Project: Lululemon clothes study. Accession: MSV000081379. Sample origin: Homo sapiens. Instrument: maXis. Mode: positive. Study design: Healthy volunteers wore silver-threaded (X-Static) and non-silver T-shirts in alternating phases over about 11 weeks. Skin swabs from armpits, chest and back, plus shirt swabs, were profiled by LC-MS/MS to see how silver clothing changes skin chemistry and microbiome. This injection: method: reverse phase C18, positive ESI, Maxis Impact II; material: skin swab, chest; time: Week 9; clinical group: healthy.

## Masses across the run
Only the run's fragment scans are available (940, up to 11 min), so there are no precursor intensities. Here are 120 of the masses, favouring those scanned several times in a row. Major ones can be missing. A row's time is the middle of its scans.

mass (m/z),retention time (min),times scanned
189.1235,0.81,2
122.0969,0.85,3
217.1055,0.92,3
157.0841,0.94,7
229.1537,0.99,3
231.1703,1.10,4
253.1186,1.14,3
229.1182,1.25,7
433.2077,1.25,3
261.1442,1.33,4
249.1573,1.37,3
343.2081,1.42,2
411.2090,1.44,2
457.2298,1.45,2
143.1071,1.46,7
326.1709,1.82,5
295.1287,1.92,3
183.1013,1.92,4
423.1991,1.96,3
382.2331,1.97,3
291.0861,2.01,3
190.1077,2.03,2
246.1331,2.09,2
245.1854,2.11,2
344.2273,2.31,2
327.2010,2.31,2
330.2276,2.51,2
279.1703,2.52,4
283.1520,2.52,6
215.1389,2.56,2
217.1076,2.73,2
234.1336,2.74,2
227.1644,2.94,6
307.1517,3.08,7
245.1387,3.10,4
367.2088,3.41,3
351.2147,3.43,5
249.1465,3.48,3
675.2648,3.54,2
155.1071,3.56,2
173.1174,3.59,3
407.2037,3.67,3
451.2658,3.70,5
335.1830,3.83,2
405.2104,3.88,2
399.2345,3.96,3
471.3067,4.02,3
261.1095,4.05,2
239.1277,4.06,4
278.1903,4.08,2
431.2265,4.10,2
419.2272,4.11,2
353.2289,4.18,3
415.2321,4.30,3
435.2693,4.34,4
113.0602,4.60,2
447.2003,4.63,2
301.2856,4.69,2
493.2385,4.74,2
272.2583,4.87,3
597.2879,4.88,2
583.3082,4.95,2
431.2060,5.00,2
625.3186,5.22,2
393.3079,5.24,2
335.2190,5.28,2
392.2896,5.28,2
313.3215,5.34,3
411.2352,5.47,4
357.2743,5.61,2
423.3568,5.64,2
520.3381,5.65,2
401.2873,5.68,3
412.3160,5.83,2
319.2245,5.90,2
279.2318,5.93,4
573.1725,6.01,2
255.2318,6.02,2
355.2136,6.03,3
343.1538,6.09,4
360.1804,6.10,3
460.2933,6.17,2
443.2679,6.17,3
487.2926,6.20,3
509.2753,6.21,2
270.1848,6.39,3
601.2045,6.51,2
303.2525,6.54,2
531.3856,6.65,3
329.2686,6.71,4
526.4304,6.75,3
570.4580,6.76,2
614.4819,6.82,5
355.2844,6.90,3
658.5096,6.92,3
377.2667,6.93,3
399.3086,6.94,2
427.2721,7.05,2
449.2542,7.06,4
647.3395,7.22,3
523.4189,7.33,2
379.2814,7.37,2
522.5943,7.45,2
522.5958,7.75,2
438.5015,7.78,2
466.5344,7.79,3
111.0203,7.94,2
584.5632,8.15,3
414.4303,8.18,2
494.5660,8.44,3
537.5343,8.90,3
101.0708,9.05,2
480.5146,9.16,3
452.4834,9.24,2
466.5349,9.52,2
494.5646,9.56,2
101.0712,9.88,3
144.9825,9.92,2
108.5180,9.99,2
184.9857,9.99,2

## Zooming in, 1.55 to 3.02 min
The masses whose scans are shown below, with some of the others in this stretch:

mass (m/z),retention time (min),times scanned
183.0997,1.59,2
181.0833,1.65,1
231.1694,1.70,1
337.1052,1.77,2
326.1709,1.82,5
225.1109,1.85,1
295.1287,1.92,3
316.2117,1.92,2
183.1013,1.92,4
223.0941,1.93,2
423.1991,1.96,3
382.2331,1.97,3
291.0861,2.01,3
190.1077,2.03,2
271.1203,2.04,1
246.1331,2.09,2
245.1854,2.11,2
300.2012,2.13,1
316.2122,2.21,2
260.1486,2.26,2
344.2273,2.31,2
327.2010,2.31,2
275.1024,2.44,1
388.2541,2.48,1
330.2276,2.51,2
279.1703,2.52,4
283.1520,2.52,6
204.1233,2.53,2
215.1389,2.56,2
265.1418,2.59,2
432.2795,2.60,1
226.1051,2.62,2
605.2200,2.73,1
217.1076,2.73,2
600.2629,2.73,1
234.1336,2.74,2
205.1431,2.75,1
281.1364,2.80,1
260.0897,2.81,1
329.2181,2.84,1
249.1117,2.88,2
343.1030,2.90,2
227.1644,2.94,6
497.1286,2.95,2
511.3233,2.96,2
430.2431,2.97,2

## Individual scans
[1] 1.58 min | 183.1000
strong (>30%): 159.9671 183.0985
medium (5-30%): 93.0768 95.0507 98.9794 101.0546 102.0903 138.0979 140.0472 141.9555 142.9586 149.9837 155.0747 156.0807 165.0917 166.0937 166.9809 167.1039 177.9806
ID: Best ion formula, uncertain: C8H16NaO3+. This scan alone may not settle the call.

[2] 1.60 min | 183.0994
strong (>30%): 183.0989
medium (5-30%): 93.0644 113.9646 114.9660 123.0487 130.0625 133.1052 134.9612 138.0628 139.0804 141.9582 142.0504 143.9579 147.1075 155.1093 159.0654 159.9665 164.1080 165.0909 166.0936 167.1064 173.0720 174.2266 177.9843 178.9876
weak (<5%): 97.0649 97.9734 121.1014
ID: Best ion formula, uncertain: C8H16NaO3+. This scan alone may not settle the call.

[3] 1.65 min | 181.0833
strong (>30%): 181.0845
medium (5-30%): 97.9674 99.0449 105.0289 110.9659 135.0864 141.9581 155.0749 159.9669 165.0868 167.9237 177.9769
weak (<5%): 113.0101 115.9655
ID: Likely inorganic or metal-containing ion. This scan alone may not settle the call. Estimated probability 0.78.

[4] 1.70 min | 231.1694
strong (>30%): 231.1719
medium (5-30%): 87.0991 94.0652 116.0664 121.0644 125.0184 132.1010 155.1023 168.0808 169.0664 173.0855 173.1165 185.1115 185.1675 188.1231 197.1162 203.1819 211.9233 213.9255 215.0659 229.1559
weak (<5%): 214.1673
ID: Best ion formula, uncertain: C11H23N2O3+. This scan alone may not settle the call.

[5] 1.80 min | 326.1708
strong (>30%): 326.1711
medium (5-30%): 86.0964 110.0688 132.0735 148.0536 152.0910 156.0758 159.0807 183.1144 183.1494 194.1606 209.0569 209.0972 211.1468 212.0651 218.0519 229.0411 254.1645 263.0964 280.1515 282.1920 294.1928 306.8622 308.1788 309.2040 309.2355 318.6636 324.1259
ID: Low-mass fragments fit 86.0964 C5H12N+. Commonly read as 86.0964 (leucine or isoleucine immonium), though other structures fit.

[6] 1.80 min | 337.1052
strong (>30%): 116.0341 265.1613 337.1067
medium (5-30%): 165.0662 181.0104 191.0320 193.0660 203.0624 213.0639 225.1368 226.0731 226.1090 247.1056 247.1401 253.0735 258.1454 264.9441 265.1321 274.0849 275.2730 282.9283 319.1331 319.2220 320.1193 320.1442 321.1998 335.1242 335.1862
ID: Best ion formula, uncertain: C18H18NaO5+. This ion alone may not settle the call. Much of the strong signal is not assigned to this ion.

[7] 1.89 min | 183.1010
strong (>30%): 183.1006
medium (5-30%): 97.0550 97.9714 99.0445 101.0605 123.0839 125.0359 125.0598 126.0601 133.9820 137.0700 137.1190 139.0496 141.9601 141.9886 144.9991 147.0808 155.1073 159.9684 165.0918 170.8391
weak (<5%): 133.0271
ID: Best ion formula, uncertain: C10H15O3+.

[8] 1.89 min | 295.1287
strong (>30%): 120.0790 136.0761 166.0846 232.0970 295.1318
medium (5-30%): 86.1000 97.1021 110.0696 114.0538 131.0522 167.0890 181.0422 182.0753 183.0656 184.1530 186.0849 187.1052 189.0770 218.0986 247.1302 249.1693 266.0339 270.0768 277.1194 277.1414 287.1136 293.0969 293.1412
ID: [M+H]+ of C14H18N2O5; best candidate, uncertain: Glutamylphenylalanine, NC(CCC(=O)NC(Cc1ccccc1)C(=O)O)C(=O)O. Estimated probability 0.62. Class: Carboxylic acids and derivatives.
Peaks:
  295.1318: C14H19N2O5+ precursor
  277.1194: C14H17N2O4+ (loss of H2O)
  232.0970: C13H14NO3+ (loss of CH5NO2)
  189.0770: C8H13O5+ (loss of C6H6N2)
  183.0656: C9H11O4+ (loss of C5H8N2O)
  166.0846: C9H12NO2+ (loss of C5H7NO3)
  136.0761: C8H10NO+ (loss of C6H9NO4)
  120.0790: C8H10N+ (loss of C6H9NO5)
  114.0538: C5H8NO2+ (loss of C9H11NO3)
  97.1021: C7H13+ (loss of C7H6N2O5)
Ranked candidates for C14H18N2O5 [M+H]+:
  Glutamylphenylalanine, NC(CCC(=O)NC(Cc1ccccc1)C(=O)O)C(=O)O, p=62%
  4-amino-4-[(1-carboxy-2-phenylethyl)carbamoyl]butanoic acid, NC(CCC(=O)O)C(=O)NC(Cc1ccccc1)C(=O)O, p=3%
  not listed, p=35%

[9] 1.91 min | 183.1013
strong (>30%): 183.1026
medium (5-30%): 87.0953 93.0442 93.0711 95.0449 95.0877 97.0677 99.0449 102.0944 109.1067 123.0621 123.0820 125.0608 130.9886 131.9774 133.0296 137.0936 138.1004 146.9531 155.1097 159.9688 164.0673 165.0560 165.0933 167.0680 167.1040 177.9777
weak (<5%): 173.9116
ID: Best ion formula, uncertain: C10H15O3+.

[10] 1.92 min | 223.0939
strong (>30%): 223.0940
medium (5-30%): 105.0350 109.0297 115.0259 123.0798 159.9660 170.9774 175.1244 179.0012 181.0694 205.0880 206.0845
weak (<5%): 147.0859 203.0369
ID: Ion formula C10H16NaO4+; adduct and structure open. This scan alone may not settle the call.

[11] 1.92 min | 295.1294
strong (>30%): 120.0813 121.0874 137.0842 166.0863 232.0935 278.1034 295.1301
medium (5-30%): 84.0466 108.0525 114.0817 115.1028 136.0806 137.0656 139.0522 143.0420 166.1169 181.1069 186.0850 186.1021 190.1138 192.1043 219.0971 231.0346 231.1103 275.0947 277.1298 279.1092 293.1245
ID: [M+H]+ of C14H18N2O5; best candidate, uncertain: Glutamylphenylalanine, NC(CCC(=O)NC(Cc1ccccc1)C(=O)O)C(=O)O. Estimated probability 0.62.
Peaks:
  295.1301: C14H19N2O5+ precursor
  278.1034: C14H16NO5+ (loss of NH3)
  219.0971: C8H15N2O5+ (loss of C6H4)
  192.1043: C11H14NO2+ (loss of C3H5NO3)
  166.0863: C9H12NO2+ (loss of C5H7NO3)
  139.0522: C6H7N2O2+ (loss of C8H12O3)
  121.0874: C5H13O3+ (loss of C9H6N2O2)
  120.0813: C8H10N+ (loss of C6H9NO5)
Ranked candidates for C14H18N2O5 [M+H]+:
  Glutamylphenylalanine, NC(CCC(=O)NC(Cc1ccccc1)C(=O)O)C(=O)O, p=62%
  not listed, p=38%

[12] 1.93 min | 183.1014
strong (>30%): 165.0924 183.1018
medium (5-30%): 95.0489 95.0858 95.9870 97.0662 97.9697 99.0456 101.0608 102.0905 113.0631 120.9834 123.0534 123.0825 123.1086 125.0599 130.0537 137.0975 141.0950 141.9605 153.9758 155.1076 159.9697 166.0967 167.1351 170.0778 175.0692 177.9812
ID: Ion formula C10H15O3+; adduct and structure open.

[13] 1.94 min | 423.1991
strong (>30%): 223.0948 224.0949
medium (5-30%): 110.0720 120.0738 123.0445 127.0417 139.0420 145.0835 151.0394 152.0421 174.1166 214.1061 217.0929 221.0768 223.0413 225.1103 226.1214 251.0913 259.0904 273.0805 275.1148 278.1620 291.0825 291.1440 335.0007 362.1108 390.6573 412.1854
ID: Best ion formula, uncertain: C20H32NaO8+. This scan alone may not settle the call. Estimated probability 0.83.
Peaks:
  291.0825: C13H16NaO6+ (loss of C7H16O2)
  275.1148: C12H19O7+ (loss of C8H13NaO)
  221.0768: C10H14NaO4+
  151.0394: C8H7O3+
  123.0445: C7H7O2+

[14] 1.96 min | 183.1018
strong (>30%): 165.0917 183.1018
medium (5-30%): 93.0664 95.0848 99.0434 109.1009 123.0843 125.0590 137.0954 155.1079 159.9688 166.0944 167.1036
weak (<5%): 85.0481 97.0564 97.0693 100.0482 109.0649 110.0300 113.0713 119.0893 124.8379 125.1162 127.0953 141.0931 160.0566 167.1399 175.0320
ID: C10H15O3+; most likely C10H14O3 as [M+H]+. No structure assigned. Estimated probability 0.91.
Peaks:
  183.1018: C10H15O3+ precursor
  165.0917: C10H13O2+ (loss of H2O)
  155.1079: C9H15O2+ (loss of CO)
  137.0954: C9H13O+ (loss of CH2O2)
  125.0590: C7H9O2+ (loss of C3H6O)
  109.1009: C8H13+ (loss of C2H2O3)
  109.0649: C7H9O+ (loss of C3H6O2)
  99.0434: C5H7O2+ (loss of C5H8O)
  95.0848: C7H11+ (loss of C3H4O3)

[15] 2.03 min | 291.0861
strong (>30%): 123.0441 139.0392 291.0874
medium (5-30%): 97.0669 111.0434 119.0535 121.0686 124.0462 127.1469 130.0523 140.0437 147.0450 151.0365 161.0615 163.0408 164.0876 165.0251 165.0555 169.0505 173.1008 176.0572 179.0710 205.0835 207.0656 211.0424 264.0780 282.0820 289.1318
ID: [M+H]+ of C15H14O6. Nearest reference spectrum epicatechin, c1(C2Oc3cc(O)cc(O)c3CC2O)ccc(O)c(O)c1; the fit is partial, so an isomer is as likely. Ambiguous: 3`,4,4`,5,7-Pentahydroxyflavan (Oc1cc(O)c2c(c1)OC(c1ccc(O)c(O)c1)CC2O) fits too.
Peaks:
  291.0874: C15H15O6+ precursor
  207.0656: C11H11O4+ (loss of C4H4O2)
  179.0710: C10H11O3+ (loss of C5H4O3)
  169.0505: C8H9O4+ (loss of C7H6O2)
  165.0555: C9H9O3+ (loss of C6H6O3)
  163.0408: C9H7O3+ (loss of C6H8O3)
  161.0615: C10H9O2+ (loss of C5H6O4)
  147.0450: C9H7O2+ (loss of C6H8O4)
  139.0392: C7H7O3+ (loss of C8H8O3)
  123.0441: C7H7O2+ (loss of C8H8O4)

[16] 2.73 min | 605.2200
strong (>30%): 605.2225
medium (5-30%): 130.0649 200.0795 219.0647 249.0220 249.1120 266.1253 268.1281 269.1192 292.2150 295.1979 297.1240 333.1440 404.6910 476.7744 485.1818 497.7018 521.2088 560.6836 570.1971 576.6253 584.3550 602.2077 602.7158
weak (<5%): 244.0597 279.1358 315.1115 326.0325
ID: Tentatively Lyoniresinol 9'-glucoside, COc1cc(C2c3c(cc(OC)c(O)c3OC)CC(CO)C2COC2OC(CO)C(O)C(O)C2O)cc(OC)c1O or a related isomer (C28H38O13, [M+Na]+). This scan alone may not settle the call. Estimated probability 0.58.
Peaks:
  605.2225: C28H38NaO13+ precursor
  333.1440: C20H22NaO3+
  269.1192: C17H17O3+

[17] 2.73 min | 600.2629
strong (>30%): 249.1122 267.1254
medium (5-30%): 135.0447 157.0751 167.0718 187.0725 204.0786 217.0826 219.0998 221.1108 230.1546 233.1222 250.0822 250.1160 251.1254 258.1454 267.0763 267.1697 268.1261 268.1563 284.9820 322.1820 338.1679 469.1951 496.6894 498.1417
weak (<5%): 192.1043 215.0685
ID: Comes out with scan 16, and the two masses fit one molecule, C28H38O13, as [M+Na]+ there and [M+NH4]+ here. That would make the ion C28H42NO13+.
Peaks:
  469.1951: C19H33O13+ (loss of C9H9N)
  322.1820: C21H24NO2+
  268.1563: C14H22NO4+
  251.1254: C14H19O4+
  249.1122: C14H17O4+
  230.1546: C15H20NO+
  219.0998: C13H15O3+
  215.0685: C13H11O3+
  192.1043: C11H14NO2+
  167.0718: C9H11O3+
  135.0447: C8H7O2+

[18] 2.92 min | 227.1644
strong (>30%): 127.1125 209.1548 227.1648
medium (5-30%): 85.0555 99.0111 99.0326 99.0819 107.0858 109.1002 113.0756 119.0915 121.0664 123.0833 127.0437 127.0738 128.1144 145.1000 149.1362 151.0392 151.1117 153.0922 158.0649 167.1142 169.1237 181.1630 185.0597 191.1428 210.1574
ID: Ion formula C13H23O3+; adduct and structure open. Estimated probability 0.98.
Peaks:
  227.1648: C13H23O3+ precursor
  209.1548: C13H21O2+ (loss of H2O)
  191.1428: C13H19O+ (loss of 2 H2O)
  169.1237: C10H17O2+ (loss of C3H6O)
  153.0922: C9H13O2+ (loss of C4H10O)
  151.1117: C10H15O+ (loss of C3H8O2)
  145.1000: C11H13+
  127.1125: C8H15O+ (loss of C5H8O2)
  127.0738: C7H11O2+ (loss of C6H12O)
  121.0664: C8H9O+
  109.1002: C8H13+ (loss of C5H10O3)
  107.0858: C8H11+ (loss of C5H12O3)
  99.0819: C6H11O+ (loss of C7H12O2)

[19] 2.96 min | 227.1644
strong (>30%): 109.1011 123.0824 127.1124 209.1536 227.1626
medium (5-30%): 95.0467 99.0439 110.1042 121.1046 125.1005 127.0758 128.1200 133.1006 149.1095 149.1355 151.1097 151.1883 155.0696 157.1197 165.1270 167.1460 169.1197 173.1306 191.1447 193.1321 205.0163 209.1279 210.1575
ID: Ion formula C13H23O3+; adduct and structure open. Estimated probability 0.96.
Peaks:
  227.1626: C13H23O3+ precursor
  209.1536: C13H21O2+ (loss of H2O)
  191.1447: C13H19O+ (loss of 2 H2O)
  173.1306: C13H17+ (loss of 3 H2O)
  165.1270: C11H17O+ (loss of C2H6O2)
  155.0696: C8H11O3+ (loss of C5H12)
  133.1006: C10H13+
  127.1124: C8H15O+ (loss of C5H8O2)
  127.0758: C7H11O2+ (loss of C6H12O)
  123.0824: C8H11O+ (loss of C5H12O2)
  109.1011: C8H13+ (loss of C5H10O3)
  99.0439: C5H7O2+ (loss of C8H16O)

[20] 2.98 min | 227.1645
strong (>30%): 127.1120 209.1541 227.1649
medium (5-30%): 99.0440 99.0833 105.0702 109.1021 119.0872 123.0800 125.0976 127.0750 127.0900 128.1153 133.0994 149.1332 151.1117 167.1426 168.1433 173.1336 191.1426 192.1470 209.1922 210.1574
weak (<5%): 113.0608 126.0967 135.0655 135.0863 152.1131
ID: Ion formula C13H23O3+; adduct and structure open. Estimated probability 1.00.
Peaks:
  227.1649: C13H23O3+ precursor
  209.1541: C13H21O2+ (loss of H2O)
  191.1426: C13H19O+ (loss of 2 H2O)
  173.1336: C13H17+ (loss of 3 H2O)
  167.1426: C11H19O+ (loss of C2H4O2)
  151.1117: C10H15O+ (loss of C3H8O2)
  149.1332: C11H17+ (loss of C2H6O3)
  133.0994: C10H13+
  127.1120: C8H15O+ (loss of C5H8O2)
  127.0750: C7H11O2+ (loss of C6H12O)
  125.0976: C8H13O+ (loss of C5H10O2)
  123.0800: C8H11O+ (loss of C5H12O2)
  119.0872: C9H11+
  113.0608: C6H9O2+ (loss of C7H14O)
  109.1021: C8H13+ (loss of C5H10O3)
  105.0702: C8H9+
  99.0440: C5H7O2+ (loss of C8H16O)

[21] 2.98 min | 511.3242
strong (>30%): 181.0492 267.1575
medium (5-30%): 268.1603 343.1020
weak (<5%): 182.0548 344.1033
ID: Ion formula C26H48NaO8+; adduct and structure open. Estimated probability 0.98.

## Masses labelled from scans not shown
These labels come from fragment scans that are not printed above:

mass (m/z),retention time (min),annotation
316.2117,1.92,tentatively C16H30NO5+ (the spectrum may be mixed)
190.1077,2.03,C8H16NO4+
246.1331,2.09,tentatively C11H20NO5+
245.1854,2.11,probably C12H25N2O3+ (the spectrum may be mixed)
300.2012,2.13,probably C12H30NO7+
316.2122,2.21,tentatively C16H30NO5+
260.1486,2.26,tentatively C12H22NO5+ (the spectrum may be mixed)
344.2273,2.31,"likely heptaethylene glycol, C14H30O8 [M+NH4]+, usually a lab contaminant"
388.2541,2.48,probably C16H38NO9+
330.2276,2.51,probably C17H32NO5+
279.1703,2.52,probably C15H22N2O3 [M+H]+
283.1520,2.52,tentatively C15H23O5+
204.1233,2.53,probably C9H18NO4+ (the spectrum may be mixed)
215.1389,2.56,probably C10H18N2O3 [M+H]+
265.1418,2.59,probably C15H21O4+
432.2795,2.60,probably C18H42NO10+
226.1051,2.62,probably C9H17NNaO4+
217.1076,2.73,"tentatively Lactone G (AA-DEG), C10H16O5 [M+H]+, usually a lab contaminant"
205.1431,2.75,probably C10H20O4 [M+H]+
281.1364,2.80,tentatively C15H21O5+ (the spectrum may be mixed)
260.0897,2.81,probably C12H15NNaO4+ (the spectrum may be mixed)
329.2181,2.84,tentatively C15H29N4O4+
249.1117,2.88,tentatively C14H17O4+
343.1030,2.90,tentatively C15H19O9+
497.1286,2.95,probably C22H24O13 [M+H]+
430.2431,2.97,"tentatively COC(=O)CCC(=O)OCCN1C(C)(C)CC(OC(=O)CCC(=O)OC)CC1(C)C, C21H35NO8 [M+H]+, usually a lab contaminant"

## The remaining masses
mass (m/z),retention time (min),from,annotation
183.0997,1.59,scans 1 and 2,tentatively C8H16NaO3+
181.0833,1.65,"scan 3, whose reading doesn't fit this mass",unknown
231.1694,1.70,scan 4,tentatively C11H23N2O3+
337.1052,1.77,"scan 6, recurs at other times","tentatively C18H18NaO5+ (the spectrum may be mixed) (perhaps background, or a peak's tail)"
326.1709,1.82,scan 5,unknown
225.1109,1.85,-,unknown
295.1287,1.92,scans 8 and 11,"tentatively Glutamylphenylalanine, C14H18N2O5 [M+H]+"
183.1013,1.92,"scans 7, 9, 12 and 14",probably C10H14O3 [M+H]+
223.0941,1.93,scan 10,probably C10H16NaO4+
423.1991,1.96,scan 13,tentatively C20H32NaO8+
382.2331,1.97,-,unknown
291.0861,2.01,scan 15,"tentatively epicatechin or an isomer, C15H14O6 [M+H]+"
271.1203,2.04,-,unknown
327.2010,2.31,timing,"probably [M+H]+ of the molecule that gives 344.2273 (likely heptaethylene glycol), usually a lab contaminant"
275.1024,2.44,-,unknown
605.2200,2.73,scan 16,"tentatively Lyoniresinol 9'-glucoside or an isomer, C28H38O13 [M+Na]+"
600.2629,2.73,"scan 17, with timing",probably [M+NH4]+ of the molecule that gives 605.2200 (tentatively Lyoniresinol 9'-glucoside or an isomer)
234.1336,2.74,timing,"probably [M+NH4]+ of the molecule that gives 217.1076 (tentatively Lactone G (AA-DEG)), usually a lab contaminant"
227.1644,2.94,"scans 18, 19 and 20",C13H23O3+
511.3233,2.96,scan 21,C26H48NaO8+

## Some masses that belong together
- At 2.31 min, 2 masses probably come from one molecule, likely heptaethylene glycol (C14H30O8), usually a lab contaminant: 344.2273 [M+NH4]+ and 327.2010 [M+H]+.
- At 2.73 min, 2 masses probably come from one molecule, tentatively Lyoniresinol 9'-glucoside or an isomer (C28H38O13): 605.2200 [M+Na]+ and 600.2629 [M+NH4]+.
- At 2.73 min, 2 masses probably come from one molecule, tentatively Lactone G (AA-DEG) (C10H16O5), usually a lab contaminant: 217.1076 [M+H]+ and 234.1336 [M+NH4]+.